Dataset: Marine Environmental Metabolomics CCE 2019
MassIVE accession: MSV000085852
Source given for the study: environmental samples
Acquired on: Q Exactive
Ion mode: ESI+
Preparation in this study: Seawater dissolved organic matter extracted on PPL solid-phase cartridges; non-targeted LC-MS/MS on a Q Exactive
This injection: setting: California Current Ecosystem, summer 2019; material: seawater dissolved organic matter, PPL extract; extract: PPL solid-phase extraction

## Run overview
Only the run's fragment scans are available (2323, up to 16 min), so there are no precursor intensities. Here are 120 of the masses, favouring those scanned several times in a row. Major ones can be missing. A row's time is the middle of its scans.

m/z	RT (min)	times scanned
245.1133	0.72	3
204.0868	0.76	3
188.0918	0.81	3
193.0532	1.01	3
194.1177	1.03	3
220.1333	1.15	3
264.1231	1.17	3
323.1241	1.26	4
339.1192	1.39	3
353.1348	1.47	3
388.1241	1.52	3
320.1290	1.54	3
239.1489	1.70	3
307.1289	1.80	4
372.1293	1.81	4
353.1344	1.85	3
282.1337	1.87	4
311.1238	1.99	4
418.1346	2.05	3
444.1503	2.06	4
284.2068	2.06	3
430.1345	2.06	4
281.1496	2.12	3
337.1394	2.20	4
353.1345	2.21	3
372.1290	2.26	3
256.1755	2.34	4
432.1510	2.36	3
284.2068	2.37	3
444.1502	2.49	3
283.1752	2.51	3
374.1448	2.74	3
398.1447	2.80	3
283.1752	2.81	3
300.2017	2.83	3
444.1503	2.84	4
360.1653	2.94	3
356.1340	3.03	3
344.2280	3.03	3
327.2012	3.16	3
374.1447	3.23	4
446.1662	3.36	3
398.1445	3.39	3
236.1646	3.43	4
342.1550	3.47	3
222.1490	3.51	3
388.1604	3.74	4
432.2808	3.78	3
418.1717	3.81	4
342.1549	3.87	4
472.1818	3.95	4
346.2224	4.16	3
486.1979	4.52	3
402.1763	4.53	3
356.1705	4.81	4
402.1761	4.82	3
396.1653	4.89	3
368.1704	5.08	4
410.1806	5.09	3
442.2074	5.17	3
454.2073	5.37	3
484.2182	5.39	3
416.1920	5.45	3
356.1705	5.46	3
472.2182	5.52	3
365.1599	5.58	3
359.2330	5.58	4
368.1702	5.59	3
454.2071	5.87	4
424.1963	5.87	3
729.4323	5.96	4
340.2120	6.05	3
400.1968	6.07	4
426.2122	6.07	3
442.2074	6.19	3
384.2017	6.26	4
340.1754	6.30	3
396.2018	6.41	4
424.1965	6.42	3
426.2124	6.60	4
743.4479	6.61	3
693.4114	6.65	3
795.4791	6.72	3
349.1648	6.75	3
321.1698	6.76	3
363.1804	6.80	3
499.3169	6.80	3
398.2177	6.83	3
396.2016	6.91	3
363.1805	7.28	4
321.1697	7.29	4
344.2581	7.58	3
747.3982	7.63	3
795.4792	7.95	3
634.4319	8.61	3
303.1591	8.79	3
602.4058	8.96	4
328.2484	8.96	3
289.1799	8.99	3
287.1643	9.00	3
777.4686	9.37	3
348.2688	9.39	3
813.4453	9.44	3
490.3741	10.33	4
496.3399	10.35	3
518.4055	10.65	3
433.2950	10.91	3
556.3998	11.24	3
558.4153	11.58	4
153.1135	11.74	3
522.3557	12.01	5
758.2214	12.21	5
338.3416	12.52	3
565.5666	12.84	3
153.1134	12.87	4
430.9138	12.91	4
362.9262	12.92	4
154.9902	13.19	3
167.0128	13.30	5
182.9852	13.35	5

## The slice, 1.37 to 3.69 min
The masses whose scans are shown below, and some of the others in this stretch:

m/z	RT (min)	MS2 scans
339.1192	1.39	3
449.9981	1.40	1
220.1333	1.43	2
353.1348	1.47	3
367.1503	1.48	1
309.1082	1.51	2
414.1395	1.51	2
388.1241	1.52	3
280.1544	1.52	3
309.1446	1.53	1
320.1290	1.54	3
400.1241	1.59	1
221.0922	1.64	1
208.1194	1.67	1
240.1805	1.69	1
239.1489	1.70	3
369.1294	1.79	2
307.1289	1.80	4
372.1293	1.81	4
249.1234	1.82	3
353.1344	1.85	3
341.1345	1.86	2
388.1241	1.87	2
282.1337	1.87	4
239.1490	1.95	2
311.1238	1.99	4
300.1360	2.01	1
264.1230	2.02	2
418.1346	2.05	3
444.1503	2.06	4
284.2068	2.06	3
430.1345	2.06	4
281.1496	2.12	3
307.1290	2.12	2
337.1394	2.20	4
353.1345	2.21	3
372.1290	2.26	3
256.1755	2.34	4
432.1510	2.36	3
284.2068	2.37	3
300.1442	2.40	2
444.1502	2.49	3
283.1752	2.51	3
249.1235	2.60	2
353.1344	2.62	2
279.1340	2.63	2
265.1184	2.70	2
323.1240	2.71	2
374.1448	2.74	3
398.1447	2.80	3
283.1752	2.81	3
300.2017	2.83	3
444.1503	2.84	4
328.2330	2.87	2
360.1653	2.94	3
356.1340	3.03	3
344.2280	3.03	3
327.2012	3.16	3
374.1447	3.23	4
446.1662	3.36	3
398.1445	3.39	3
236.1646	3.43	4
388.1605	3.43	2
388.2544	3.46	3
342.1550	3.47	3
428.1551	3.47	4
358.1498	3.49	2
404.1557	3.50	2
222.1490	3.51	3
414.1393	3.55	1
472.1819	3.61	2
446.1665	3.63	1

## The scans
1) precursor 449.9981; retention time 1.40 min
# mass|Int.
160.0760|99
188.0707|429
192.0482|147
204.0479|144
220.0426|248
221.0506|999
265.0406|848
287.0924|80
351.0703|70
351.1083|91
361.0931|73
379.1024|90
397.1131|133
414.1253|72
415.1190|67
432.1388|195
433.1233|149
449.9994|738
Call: No confident match or formula.

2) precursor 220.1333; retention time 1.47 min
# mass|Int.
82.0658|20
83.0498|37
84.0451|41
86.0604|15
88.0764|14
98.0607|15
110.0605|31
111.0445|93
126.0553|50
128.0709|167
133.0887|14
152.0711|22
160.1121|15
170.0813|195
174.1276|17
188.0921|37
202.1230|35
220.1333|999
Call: Mass differences fit H2O to 202.1230, C5H8 to 152.0711. C13H18NO2+; most likely C13H17NO2 as [M+H]+. No structure assigned. Confidence 0.79.

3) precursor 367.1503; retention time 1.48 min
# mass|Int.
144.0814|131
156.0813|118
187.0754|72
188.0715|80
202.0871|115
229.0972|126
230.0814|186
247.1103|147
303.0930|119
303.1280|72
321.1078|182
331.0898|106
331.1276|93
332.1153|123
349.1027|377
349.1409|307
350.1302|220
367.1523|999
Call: Mass differences fit H2O to 349.1409. C17H23N2O7+; most likely C17H22N2O7 as [M+H]+. No structure assigned. Confidence 0.93.

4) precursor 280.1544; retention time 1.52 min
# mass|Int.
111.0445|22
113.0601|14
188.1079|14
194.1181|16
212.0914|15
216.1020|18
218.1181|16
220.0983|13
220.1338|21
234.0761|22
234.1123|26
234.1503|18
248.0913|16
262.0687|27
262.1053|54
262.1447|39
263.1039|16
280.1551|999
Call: Mass differences fit H2O to 262.1447, CH2O2 to 234.1503, C2H6O to 234.1123, C2H4O2 to 220.1338. The ion is C15H22NO4+. Confidence 0.95.

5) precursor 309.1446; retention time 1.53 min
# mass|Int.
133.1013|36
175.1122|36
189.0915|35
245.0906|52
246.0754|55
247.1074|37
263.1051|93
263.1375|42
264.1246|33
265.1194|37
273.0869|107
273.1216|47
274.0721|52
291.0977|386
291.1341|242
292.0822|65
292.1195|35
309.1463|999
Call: Mass differences fit H2O to 291.1341. Best ion formula, uncertain: C15H21N2O5+.

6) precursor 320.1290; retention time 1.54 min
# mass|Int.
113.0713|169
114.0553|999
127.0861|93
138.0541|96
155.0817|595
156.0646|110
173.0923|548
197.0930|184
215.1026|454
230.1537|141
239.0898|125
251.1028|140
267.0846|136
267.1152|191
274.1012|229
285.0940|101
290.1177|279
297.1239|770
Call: Low-mass fragments fit 173.0923 C7H13N2O3+, 155.0817 C7H11N2O2+, 114.0553 C5H8NO2+, 113.0713 C5H9N2O+.

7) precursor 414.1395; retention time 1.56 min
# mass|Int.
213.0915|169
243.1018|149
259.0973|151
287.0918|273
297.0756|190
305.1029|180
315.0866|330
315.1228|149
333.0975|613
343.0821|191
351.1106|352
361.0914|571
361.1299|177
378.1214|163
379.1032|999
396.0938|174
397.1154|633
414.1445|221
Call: Mass differences fit H2O + NH3 to 379.1032. Peaks explained: 379.1032 C18H19O9+, 333.0975 C17H17O7+, 315.0866 C17H15O6+. C18H24NO10+; most likely C18H20O10 as [M+NH4]+. No structure assigned. Confidence 0.86.

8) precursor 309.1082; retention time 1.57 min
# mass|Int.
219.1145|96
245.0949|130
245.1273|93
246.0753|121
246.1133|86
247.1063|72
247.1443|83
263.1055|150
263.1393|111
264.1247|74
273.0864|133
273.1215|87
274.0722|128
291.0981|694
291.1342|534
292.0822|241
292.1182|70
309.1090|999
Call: Mass differences fit NH3 to 292.0822, H2O to 291.0981, H2O + NH3 to 274.0722. The ion is C14H17N2O6+. This scan alone may not settle the call.

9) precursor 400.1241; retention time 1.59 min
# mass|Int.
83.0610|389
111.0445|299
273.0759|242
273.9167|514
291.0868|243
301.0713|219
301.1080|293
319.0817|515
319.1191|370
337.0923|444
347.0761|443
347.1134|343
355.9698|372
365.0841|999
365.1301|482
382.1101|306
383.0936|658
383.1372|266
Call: Best ion formula, uncertain: C17H22NO10+.

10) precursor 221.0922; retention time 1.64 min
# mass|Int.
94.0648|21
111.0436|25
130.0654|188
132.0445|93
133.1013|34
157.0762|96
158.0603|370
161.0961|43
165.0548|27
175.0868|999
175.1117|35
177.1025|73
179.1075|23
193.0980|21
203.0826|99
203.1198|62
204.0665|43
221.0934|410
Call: Mass differences fit CH2O2 to 175.0868. Fragment formulas: 175.0868 C10H11N2O+, 158.0603 C10H8NO+, 130.0654 C9H8N+. [M+H]+ of C11H12N2O3; best candidate, uncertain: Oxindolylalanine, NC(CC1C(=O)Nc2ccccc21)C(=O)O. Confidence 0.62.
Possible structures for C11H12N2O3 [M+H]+ (probability): Oxindolylalanine, NC(CC1C(=O)Nc2ccccc21)C(=O)O 62%; O=C(O)C1CC2c3ccccc3NOC2N1 4%; 2-(3-amino-2-oxo-3,4-dihydro-1H-quinolin-4-yl)acetic acid, NC1C(=O)Nc2ccccc2C1CC(=O)O 4%; O=C(O)C1CC2(O)c3ccccc3NC2N1 3%; not listed 27%

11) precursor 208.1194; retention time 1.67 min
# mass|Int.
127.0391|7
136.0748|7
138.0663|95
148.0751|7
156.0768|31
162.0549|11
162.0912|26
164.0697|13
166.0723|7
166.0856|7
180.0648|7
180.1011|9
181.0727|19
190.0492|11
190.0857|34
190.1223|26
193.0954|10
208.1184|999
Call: Best ion formula, uncertain: C9H14N5O+. The call may need more than this one scan. Confidence 0.74.
Possible structures for C9H13N5O [M+H]+ (probability): 2-(dimethylamino)-3,7-dimethylpurin-6-one, CN(C)c1nc(=O)c2c(ncn2C)n1C 6%; 2-(dimethylamino)-1,9-dimethylpurin-6-one, CN(C)c1nc2c(ncn2C)c(=O)n1C 4%; not listed 90%

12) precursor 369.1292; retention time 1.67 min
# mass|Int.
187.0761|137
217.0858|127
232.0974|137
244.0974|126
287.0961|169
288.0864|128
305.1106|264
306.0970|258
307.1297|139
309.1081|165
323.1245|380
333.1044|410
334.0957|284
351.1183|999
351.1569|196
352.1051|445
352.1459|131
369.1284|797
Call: Mass differences fit CH2O2 to 323.1245, C2H4O2 to 309.1081. The ion is C16H21N2O8+. This scan alone may not settle the call.

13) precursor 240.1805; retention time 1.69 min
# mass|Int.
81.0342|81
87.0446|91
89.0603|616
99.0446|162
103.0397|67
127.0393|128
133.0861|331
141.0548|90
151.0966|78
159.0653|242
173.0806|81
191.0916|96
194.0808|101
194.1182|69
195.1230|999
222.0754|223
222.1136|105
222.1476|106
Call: Mass differences fit C2H7N to 195.1230. C10H26NO5+; most likely C10H22O5 as [M+NH4]+. No structure assigned. Confidence 0.87.
Possible structures for C10H22O5 [M+NH4]+ (probability): 3,6,9,12-Tetraoxatetradecan-1-ol, CCOCCOCCOCCOCCO 43%; not listed 57%

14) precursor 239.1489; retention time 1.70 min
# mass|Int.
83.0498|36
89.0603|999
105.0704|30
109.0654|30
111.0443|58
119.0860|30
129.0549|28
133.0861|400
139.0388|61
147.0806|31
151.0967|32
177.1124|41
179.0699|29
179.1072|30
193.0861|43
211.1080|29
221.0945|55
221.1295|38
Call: Fragments: 177.1124 C8H17O4+, 111.0443 C6H7O2+, 89.0603 C4H9O2+. [M+H]+ of C10H22O6; a weak lead is pentaethylene glycol, OCCOCCOCCOCCOCCO or something close to it. Confidence 0.58.
Possible structures for C10H22O6 [M+H]+ (probability): pentaethylene glycol, OCCOCCOCCOCCOCCO 43%; not listed 57%

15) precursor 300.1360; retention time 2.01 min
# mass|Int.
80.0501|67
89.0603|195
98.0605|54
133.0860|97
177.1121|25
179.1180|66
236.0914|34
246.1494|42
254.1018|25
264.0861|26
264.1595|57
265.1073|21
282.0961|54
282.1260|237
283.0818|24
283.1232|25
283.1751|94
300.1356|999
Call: Mass differences fit H2O to 282.1260. Candidate ion formulas, none certain: C14H23NO4P+ 0.75; C15H23ClNO3+ 0.22. Top candidate: [M+H]+ of C14H22NO4P. If C14H23NO4P+: peaks explained: 282.1260 C14H21NO3P+, 98.0605 C5H8NO+, 80.0501 C5H6N+.

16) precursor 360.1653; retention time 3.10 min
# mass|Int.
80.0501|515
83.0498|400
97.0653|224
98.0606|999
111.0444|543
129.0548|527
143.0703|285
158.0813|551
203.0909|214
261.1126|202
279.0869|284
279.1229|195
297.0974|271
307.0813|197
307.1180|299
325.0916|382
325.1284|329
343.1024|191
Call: Mass differences fit H2O + NH3 to 325.1284. Assigned product ions: 158.0813 C7H12NO3+, 129.0548 C6H9O3+, 111.0444 C6H7O2+, 83.0498 C5H7O+. Best ion formula, uncertain: C16H26NO8+. Confidence 0.65.

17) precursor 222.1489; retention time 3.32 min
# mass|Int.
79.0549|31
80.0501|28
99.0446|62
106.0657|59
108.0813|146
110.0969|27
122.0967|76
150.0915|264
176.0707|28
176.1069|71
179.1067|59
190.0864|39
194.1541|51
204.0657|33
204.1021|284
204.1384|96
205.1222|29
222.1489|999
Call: Mass differences fit NH3 to 205.1222, H2O to 204.1384, CO to 194.1541, C2H6O to 176.1069. Assigned product ions: 204.1384 C13H18NO+, 150.0915 C9H12NO+, 122.0967 C8H12N+, 108.0813 C7H10N+. The ion is C13H20NO2+. Confidence 1.00.

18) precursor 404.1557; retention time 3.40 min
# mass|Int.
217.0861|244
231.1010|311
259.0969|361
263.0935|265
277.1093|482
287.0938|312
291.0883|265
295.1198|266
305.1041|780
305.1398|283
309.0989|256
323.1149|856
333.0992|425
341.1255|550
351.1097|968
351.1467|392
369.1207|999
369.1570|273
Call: Mass differences fit H2O + NH3 to 369.1207. Assigned ions: 259.0969 C15H15O4+, 217.0861 C13H13O3+. C17H26NO10+; most likely C17H22O10 as [M+NH4]+. No structure assigned.

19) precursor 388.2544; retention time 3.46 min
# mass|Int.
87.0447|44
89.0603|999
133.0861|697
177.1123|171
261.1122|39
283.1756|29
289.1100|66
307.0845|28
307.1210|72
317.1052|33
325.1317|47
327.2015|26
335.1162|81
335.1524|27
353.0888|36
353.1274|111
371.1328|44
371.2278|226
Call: Mass differences fit NH3 to 371.2278. Peaks explained: 371.2278 C16H35O9+, 177.1123 C8H17O4+, 89.0603 C4H9O2+. Likely Octaethylene glycol, OCCOCCOCCOCCOCCOCCOCCOCCO (C16H34O9, [M+NH4]+). Confidence 0.88. Class: Organooxygen compounds.
Possible structures for C16H34O9 [M+NH4]+ (probability): Octaethylene glycol, OCCOCCOCCOCCOCCOCCOCCOCCO 88%; not listed 12%

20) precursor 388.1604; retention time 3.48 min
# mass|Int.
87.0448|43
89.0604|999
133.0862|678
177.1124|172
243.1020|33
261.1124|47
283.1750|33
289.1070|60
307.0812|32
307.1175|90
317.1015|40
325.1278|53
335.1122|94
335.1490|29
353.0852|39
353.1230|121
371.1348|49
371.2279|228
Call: Mass differences fit H2O + NH3 to 353.1230. C17H26NO9+; most likely C17H22O9 as [M+NH4]+. No structure assigned. Confidence 0.85.

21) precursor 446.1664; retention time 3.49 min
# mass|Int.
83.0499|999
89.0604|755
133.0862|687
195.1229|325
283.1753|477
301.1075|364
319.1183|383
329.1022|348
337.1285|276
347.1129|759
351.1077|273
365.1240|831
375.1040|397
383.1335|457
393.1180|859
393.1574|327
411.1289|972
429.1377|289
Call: C19H28NO11+; most likely C19H24O11 as [M+NH4]+. No structure assigned. This scan alone may not settle the call. Confidence 0.88.

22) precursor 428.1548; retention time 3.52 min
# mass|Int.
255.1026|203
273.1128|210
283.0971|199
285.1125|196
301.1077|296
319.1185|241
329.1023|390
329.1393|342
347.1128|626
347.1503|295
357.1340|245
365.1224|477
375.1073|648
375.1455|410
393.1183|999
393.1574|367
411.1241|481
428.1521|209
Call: Mass differences fit H2O + NH3 to 393.1183. C19H26NO10+; most likely C19H22O10 as [M+NH4]+. No structure assigned. Confidence 0.90.

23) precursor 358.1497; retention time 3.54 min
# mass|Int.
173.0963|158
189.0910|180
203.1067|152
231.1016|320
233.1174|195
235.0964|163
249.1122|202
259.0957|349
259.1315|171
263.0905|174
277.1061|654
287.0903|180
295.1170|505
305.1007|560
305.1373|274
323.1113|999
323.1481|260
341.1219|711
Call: The ion is C16H24NO8+. This scan alone may not settle the call.

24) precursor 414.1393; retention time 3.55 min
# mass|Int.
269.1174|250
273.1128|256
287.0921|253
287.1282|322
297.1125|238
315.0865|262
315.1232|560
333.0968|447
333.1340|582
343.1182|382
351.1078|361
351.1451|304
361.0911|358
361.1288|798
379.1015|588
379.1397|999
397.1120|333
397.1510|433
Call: C18H24NO10+; most likely C18H20O10 as [M+NH4]+. No structure assigned. Confidence 0.92.

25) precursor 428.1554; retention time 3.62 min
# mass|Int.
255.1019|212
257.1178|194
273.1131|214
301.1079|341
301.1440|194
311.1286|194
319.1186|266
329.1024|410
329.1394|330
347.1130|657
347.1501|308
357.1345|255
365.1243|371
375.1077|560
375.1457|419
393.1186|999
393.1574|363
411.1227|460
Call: Mass differences fit H2O + NH3 to 393.1186. Fragment formulas: 393.1186 C19H21O9+, 375.1077 C19H19O8+, 347.1130 C18H19O7+. C19H26NO10+; most likely C19H22O10 as [M+NH4]+. No structure assigned. Confidence 0.90.

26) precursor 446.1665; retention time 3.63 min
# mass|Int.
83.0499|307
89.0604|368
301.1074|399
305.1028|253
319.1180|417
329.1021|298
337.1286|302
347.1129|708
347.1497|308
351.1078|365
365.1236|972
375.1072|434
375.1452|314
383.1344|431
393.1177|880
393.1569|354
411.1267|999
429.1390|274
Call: The ion is C19H28NO11+. Confidence 0.95.

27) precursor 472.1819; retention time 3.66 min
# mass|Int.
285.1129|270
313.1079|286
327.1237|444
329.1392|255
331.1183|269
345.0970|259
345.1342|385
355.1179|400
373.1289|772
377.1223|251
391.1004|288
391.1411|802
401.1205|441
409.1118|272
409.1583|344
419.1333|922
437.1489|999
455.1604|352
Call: Assigned ions: 373.1289 C20H21O7+, 355.1179 C20H19O6+, 327.1237 C19H19O5+. The ion is C21H30NO11+.

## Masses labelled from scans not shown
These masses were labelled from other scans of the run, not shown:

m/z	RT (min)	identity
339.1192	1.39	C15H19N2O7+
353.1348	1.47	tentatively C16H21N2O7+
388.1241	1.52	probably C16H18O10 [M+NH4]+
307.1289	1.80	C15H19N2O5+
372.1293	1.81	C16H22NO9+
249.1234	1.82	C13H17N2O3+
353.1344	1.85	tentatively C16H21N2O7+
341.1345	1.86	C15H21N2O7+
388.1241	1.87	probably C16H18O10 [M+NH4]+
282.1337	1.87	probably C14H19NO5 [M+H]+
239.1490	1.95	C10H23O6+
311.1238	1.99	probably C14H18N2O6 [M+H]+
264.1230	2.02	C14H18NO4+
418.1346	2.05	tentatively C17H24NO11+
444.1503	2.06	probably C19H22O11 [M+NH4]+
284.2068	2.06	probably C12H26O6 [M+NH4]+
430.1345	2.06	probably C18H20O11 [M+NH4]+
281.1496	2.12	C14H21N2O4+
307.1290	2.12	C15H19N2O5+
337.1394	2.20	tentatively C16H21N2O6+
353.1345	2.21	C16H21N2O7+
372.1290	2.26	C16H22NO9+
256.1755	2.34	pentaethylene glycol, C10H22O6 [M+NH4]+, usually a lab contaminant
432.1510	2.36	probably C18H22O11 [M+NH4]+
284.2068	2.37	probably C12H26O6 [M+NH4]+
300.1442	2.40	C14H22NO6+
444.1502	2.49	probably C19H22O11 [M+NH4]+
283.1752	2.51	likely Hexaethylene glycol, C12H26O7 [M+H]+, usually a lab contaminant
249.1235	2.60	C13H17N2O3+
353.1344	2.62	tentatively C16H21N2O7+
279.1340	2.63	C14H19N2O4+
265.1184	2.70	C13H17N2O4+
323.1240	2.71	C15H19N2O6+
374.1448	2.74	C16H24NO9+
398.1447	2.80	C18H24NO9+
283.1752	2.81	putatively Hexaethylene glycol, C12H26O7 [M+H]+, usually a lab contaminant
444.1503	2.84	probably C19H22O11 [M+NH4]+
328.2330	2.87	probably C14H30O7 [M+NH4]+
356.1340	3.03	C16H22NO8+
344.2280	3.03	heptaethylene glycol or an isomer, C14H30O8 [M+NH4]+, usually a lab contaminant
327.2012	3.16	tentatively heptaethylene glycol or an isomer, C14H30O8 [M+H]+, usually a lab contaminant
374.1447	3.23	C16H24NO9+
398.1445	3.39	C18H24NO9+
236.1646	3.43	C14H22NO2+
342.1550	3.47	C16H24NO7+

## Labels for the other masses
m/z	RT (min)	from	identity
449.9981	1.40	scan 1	no label
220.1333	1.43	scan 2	probably C13H17NO2 [M+H]+
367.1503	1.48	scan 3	probably C17H22N2O7 [M+H]+
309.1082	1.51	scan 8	probably C14H17N2O6+
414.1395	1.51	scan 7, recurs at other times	probably C18H20O10 [M+NH4]+ (perhaps background, or a peak's tail)
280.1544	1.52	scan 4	C15H22NO4+
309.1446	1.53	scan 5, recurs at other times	tentatively C15H21N2O5+ (perhaps background, or a peak's tail)
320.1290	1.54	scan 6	no label
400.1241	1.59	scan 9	tentatively C17H22NO10+
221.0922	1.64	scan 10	tentatively Oxindolylalanine, C11H12N2O3 [M+H]+
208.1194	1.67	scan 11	tentatively C9H14N5O+
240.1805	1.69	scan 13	probably C10H22O5 [M+NH4]+
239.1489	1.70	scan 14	tentatively pentaethylene glycol or an isomer, C10H22O6 [M+H]+, usually a lab contaminant
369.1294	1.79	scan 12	probably C16H21N2O8+
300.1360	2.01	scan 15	no label
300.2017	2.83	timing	probably [M+NH4]+ of the molecule that gives 283.1752 (putatively Hexaethylene glycol), usually a lab contaminant
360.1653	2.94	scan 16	tentatively C16H26NO8+
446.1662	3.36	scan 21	probably C19H24O11 [M+NH4]+
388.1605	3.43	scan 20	probably C17H22O9 [M+NH4]+
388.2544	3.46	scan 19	likely Octaethylene glycol, C16H34O9 [M+NH4]+, usually a lab contaminant
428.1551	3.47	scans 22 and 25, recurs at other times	probably C19H22O10 [M+NH4]+ (perhaps background, or a peak's tail)
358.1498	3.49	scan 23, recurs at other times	probably C16H24NO8+ (perhaps background, or a peak's tail)
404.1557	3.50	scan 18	probably C17H22O10 [M+NH4]+
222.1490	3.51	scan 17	C13H20NO2+
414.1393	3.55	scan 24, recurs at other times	probably C18H20O10 [M+NH4]+ (perhaps background, or a peak's tail)
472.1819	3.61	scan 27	probably C21H30NO11+
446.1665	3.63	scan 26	C19H28NO11+

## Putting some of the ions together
- At 2.81 min, 2 masses probably come from one molecule, putatively Hexaethylene glycol (C12H26O7), usually a lab contaminant: 283.1752 [M+H]+ and 300.2017 [M+NH4]+.